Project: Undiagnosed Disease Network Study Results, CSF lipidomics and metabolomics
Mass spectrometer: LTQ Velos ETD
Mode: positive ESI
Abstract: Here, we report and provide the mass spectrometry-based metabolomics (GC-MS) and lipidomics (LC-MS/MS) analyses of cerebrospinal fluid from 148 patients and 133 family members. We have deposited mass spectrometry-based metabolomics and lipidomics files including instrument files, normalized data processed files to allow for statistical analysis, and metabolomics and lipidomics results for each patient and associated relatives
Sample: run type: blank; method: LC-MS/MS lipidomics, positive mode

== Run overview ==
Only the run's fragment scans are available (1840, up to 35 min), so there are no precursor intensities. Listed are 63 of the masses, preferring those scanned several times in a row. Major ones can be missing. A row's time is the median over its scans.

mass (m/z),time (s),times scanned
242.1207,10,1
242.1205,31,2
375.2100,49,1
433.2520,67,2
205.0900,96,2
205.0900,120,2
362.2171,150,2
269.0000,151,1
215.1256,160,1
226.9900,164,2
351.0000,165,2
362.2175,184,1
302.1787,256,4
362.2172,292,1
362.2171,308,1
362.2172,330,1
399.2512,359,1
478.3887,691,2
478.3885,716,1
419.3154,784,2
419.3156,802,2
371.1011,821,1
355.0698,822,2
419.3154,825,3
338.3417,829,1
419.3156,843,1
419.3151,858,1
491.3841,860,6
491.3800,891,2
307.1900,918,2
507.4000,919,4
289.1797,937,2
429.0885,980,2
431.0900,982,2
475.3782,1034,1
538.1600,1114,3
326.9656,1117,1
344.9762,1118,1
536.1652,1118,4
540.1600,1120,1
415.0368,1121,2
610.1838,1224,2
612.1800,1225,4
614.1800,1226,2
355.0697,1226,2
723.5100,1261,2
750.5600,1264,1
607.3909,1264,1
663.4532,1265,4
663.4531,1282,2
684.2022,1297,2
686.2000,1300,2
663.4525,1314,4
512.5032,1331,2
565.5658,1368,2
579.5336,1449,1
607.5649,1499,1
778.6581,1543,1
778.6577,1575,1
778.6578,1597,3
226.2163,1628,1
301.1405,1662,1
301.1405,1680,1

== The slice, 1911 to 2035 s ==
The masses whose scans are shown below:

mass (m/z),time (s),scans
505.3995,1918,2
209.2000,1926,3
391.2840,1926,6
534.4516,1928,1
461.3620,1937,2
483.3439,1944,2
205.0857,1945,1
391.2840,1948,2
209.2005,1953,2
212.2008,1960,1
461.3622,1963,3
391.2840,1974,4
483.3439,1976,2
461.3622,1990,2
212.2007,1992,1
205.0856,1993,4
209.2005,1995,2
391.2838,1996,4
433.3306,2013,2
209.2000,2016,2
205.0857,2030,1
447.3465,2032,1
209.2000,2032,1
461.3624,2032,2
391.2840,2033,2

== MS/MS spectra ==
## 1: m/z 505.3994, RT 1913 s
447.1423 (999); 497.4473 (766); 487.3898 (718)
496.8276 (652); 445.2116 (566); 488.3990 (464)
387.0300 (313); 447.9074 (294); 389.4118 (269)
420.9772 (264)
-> Best ion formula, uncertain: C30H53N2O4+. Some main peaks are unassigned, so the spectrum may be mixed.

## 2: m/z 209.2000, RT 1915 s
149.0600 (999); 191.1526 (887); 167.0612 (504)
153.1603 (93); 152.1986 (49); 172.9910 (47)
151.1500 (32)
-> Best ion formula, uncertain: C13H25N2+. A better scan would help confirm this. Some main peaks are unassigned, so the spectrum may be mixed.

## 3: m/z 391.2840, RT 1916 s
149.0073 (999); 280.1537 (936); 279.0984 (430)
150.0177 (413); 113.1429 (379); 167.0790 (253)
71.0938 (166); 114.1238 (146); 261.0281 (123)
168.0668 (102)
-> Best ion formula, uncertain: C24H39O4+. A better scan would help confirm this. Some main peaks are unassigned, so the spectrum may be mixed.

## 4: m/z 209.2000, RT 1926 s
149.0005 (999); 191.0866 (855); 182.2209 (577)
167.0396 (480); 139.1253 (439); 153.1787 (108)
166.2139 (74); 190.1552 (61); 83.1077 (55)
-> Best ion formula, uncertain: C13H25N2+. A better scan would help confirm this. Some main peaks are unassigned, so the spectrum may be mixed.

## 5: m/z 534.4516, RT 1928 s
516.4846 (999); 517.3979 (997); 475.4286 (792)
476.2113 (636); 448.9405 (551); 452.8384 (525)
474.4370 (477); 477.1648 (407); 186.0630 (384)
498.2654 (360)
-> Best ion formula, uncertain: C33H60NO4+. Some main peaks are unassigned, so the spectrum may be mixed.

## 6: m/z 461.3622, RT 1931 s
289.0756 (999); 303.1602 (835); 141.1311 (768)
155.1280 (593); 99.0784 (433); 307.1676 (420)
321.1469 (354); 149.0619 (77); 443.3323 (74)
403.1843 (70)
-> Best ion formula, uncertain: C29H49O4+. Another ion of the same compound would help confirm this. Some main peaks are unassigned, so the spectrum may be mixed.

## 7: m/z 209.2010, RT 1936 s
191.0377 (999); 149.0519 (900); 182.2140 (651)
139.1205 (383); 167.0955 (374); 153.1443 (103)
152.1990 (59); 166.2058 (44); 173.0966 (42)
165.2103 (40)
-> Best ion formula, uncertain: C13H25N2+. A better scan would help confirm this. Some main peaks are unassigned, so the spectrum may be mixed.

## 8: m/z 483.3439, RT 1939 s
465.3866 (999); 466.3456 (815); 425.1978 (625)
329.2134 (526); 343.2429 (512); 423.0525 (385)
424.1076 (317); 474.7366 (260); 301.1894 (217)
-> Best ion formula, uncertain: C29H48NaO4+. Another ion of the same compound would help confirm this.

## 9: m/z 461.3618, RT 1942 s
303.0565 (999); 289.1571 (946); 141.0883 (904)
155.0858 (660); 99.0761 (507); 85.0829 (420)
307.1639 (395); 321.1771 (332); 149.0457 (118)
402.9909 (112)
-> Best ion formula, uncertain: C29H49O4+. A better scan would help confirm this. Some main peaks are unassigned, so the spectrum may be mixed.

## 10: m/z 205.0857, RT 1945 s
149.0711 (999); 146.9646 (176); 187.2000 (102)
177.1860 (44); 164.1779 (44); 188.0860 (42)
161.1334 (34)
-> Best ion formula, uncertain: C12H13O3+. A better scan would help confirm this. Some main peaks are unassigned, so the spectrum may be mixed.

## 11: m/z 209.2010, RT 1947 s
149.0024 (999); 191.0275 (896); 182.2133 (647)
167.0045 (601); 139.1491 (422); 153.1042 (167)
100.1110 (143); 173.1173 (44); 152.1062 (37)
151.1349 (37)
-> Best ion formula, uncertain: C13H25N2+. A better scan would help confirm this. Some main peaks are unassigned, so the spectrum may be mixed.

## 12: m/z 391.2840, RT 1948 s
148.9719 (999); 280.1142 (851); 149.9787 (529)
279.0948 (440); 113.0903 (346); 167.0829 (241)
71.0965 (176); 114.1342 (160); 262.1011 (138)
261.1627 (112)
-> Best ion formula, uncertain: C24H39O4+. A better scan would help confirm this. Some main peaks are unassigned, so the spectrum may be mixed.

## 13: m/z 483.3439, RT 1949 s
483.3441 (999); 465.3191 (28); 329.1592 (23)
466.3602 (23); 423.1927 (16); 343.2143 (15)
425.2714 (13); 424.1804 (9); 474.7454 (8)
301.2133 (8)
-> Best ion formula, uncertain: C29H48NaO4+. Another ion of the same compound would help confirm this.

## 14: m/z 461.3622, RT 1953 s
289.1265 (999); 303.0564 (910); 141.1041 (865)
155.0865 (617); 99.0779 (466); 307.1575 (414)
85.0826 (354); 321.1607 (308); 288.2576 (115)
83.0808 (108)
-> Best ion formula, uncertain: C29H49O4+. A better scan would help confirm this. Some main peaks are unassigned, so the spectrum may be mixed.

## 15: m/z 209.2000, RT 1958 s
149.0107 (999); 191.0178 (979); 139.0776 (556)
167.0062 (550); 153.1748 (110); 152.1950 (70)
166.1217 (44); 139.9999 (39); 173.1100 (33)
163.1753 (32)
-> Reads as siloxane background ion. A better scan would help confirm this.

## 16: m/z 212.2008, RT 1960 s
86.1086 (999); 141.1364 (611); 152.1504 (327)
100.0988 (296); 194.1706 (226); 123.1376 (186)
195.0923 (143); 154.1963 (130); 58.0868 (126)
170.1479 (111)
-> Best ion formula, uncertain: C13H26NO+. Some main peaks are unassigned, so the spectrum may be mixed.

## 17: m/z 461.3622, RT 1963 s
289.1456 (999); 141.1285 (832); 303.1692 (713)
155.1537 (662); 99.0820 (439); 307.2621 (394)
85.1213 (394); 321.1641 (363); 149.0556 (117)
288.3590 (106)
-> Best ion formula, uncertain: C29H49O4+. A better scan would help confirm this. Some main peaks are unassigned, so the spectrum may be mixed.

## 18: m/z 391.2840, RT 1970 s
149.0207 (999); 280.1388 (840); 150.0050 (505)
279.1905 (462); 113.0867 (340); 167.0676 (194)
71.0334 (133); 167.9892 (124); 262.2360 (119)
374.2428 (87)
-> Best ion formula, uncertain: C24H39O4+. Some main peaks are unassigned, so the spectrum may be mixed.

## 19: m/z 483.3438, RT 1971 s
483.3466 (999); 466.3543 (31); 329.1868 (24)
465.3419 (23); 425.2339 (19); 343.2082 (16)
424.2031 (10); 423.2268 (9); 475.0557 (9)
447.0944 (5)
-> Best ion formula, uncertain: C29H48NaO4+. Another ion of the same compound would help confirm this.

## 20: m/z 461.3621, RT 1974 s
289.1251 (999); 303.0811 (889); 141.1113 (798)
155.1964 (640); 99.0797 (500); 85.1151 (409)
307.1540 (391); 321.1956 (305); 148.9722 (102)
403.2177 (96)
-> Best ion formula, uncertain: C29H49O4+. A better scan would help confirm this. Some main peaks are unassigned, so the spectrum may be mixed.

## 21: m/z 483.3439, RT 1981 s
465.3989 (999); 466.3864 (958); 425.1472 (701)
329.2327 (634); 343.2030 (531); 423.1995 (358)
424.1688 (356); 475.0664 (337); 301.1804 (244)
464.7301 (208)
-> Best ion formula, uncertain: C29H48NaO4+. Another ion of the same compound would help confirm this.

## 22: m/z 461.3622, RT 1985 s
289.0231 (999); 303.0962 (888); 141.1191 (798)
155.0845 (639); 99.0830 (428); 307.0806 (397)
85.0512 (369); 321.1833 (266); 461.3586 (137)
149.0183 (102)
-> Best ion formula, uncertain: C29H49O4+. Another ion of the same compound would help confirm this. Some main peaks are unassigned, so the spectrum may be mixed.

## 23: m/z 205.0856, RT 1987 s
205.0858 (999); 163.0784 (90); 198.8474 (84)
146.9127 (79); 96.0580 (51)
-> Ion formula C12H13O3+; adduct and structure open. A better scan would help confirm this.

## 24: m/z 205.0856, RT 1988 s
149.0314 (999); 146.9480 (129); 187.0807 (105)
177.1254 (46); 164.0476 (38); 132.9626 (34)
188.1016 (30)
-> Best ion formula, uncertain: C12H13O3+. A better scan would help confirm this. Some main peaks are unassigned, so the spectrum may be mixed.

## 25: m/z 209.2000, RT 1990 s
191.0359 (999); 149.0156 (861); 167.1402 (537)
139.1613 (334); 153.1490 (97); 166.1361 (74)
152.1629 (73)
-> Best ion formula, uncertain: C13H25N2+. A better scan would help confirm this. Some main peaks are unassigned, so the spectrum may be mixed.

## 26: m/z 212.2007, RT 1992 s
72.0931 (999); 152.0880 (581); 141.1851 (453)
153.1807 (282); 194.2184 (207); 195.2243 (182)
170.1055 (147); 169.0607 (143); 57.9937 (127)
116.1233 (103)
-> Best ion formula, uncertain: C13H26NO+. Some main peaks are unassigned, so the spectrum may be mixed.

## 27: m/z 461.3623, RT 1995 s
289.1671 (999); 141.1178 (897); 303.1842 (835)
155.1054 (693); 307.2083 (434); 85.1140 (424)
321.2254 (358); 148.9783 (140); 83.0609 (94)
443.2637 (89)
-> Best ion formula, uncertain: C29H49O4+. Another ion of the same compound would help confirm this. Some main peaks are unassigned, so the spectrum may be mixed.

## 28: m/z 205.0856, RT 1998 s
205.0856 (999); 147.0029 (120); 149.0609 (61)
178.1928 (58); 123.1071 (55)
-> Best ion formula, uncertain: C12H13O3+. A better scan would help confirm this.

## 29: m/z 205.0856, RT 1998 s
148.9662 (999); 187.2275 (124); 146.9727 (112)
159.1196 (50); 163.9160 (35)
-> Best ion formula, uncertain: C12H13O3+. A better scan would help confirm this. Some main peaks are unassigned, so the spectrum may be mixed.

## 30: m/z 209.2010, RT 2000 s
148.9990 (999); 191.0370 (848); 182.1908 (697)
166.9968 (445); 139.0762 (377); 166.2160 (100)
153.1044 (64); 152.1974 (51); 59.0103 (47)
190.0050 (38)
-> Best ion formula, uncertain: C13H25N2+. A better scan would help confirm this. Some main peaks are unassigned, so the spectrum may be mixed.

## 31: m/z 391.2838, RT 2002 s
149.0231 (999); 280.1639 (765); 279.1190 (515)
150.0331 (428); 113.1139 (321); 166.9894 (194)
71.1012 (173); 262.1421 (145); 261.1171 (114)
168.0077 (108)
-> Best ion formula, uncertain: C24H39O4+. Some main peaks are unassigned, so the spectrum may be mixed.

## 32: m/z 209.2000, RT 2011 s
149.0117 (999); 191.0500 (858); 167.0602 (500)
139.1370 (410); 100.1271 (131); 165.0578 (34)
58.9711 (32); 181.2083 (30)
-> Best ion formula, uncertain: C13H25N2+. A better scan would help confirm this. Some main peaks are unassigned, so the spectrum may be mixed.

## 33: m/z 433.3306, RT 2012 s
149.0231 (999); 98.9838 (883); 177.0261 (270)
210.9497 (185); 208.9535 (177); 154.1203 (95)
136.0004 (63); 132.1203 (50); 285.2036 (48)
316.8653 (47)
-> Best ion formula, uncertain: C27H45O4+.

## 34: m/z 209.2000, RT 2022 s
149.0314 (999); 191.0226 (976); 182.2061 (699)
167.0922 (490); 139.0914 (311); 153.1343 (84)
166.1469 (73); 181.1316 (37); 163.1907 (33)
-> Reads as siloxane background ion. A better scan would help confirm this.

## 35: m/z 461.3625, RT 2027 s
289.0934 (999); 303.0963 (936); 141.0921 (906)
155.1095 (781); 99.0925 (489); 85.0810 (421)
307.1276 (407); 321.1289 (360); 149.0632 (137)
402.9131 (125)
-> Best ion formula, uncertain: C29H49O4+. Another ion of the same compound would help confirm this. Some main peaks are unassigned, so the spectrum may be mixed.

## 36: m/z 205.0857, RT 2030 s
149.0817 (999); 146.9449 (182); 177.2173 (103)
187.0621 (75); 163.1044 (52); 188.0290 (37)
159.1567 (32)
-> Ion formula C12H13O3+; adduct and structure open. A better scan would help confirm this. Some main peaks are unassigned, so the spectrum may be mixed.

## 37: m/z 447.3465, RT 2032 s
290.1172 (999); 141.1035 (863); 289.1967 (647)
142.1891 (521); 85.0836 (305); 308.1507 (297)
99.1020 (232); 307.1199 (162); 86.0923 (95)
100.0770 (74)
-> Best ion formula, uncertain: C28H47O4+. A better scan would help confirm this. Some main peaks are unassigned, so the spectrum may be mixed.

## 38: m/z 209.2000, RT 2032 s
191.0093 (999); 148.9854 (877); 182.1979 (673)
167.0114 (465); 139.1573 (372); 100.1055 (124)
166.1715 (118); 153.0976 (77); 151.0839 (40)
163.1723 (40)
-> Reads as siloxane background ion. A better scan would help confirm this.

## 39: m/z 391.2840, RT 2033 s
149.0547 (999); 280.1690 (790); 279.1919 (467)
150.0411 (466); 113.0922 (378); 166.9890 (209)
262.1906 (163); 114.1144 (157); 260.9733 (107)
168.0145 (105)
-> Best ion formula, uncertain: C24H39O4+. Some main peaks are unassigned, so the spectrum may be mixed.

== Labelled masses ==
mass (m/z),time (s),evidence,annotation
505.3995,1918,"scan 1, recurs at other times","tentatively C30H53N2O4+ (the spectrum may be mixed) (perhaps background, or a peak's tail)"
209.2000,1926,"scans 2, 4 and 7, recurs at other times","tentatively C13H25N2+ (the spectrum may be mixed) (perhaps background, or a peak's tail)"
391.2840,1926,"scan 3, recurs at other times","tentatively C24H39O4+ (the spectrum may be mixed) (perhaps background, or a peak's tail)"
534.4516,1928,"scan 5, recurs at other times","tentatively C33H60NO4+ (the spectrum may be mixed) (perhaps background, or a peak's tail)"
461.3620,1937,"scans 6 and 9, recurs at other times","tentatively C29H49O4+ (the spectrum may be mixed) (perhaps background, or a peak's tail)"
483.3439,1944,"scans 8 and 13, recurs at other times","tentatively C29H48NaO4+ (perhaps background, or a peak's tail)"
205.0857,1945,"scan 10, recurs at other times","tentatively C12H13O3+ (the spectrum may be mixed) (perhaps background, or a peak's tail)"
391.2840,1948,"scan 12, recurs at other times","tentatively C24H39O4+ (the spectrum may be mixed) (perhaps background, or a peak's tail)"
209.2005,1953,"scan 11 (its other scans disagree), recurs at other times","tentatively C13H25N2+ (the spectrum may be mixed) (perhaps background, or a peak's tail)"
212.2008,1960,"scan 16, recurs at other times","tentatively C13H26NO+ (the spectrum may be mixed) (perhaps background, or a peak's tail)"
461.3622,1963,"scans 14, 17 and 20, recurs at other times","tentatively C29H49O4+ (the spectrum may be mixed) (perhaps background, or a peak's tail)"
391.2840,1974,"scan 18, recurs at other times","tentatively C24H39O4+ (the spectrum may be mixed) (perhaps background, or a peak's tail)"
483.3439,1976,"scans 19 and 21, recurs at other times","tentatively C29H48NaO4+ (perhaps background, or a peak's tail)"
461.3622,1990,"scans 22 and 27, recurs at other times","tentatively C29H49O4+ (the spectrum may be mixed) (perhaps background, or a peak's tail)"
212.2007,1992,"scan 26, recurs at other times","tentatively C13H26NO+ (the spectrum may be mixed) (perhaps background, or a peak's tail)"
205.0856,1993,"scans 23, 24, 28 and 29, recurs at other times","probably C12H13O3+ (perhaps background, or a peak's tail)"
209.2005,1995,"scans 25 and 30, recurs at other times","tentatively C13H25N2+ (the spectrum may be mixed) (perhaps background, or a peak's tail)"
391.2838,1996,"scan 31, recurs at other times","tentatively C24H39O4+ (the spectrum may be mixed) (perhaps background, or a peak's tail)"
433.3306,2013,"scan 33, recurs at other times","tentatively C27H45O4+ (perhaps background, or a peak's tail)"
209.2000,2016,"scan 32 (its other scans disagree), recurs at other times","tentatively C13H25N2+ (the spectrum may be mixed) (perhaps background, or a peak's tail)"
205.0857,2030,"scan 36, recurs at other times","probably C12H13O3+ (the spectrum may be mixed) (perhaps background, or a peak's tail)"
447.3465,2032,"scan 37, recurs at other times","tentatively C28H47O4+ (the spectrum may be mixed) (perhaps background, or a peak's tail)"
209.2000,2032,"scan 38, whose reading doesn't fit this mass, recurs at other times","not assigned (perhaps background, or a peak's tail)"
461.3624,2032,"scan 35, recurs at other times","tentatively C29H49O4+ (the spectrum may be mixed) (perhaps background, or a peak's tail)"
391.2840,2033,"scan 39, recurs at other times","tentatively C24H39O4+ (the spectrum may be mixed) (perhaps background, or a peak's tail)"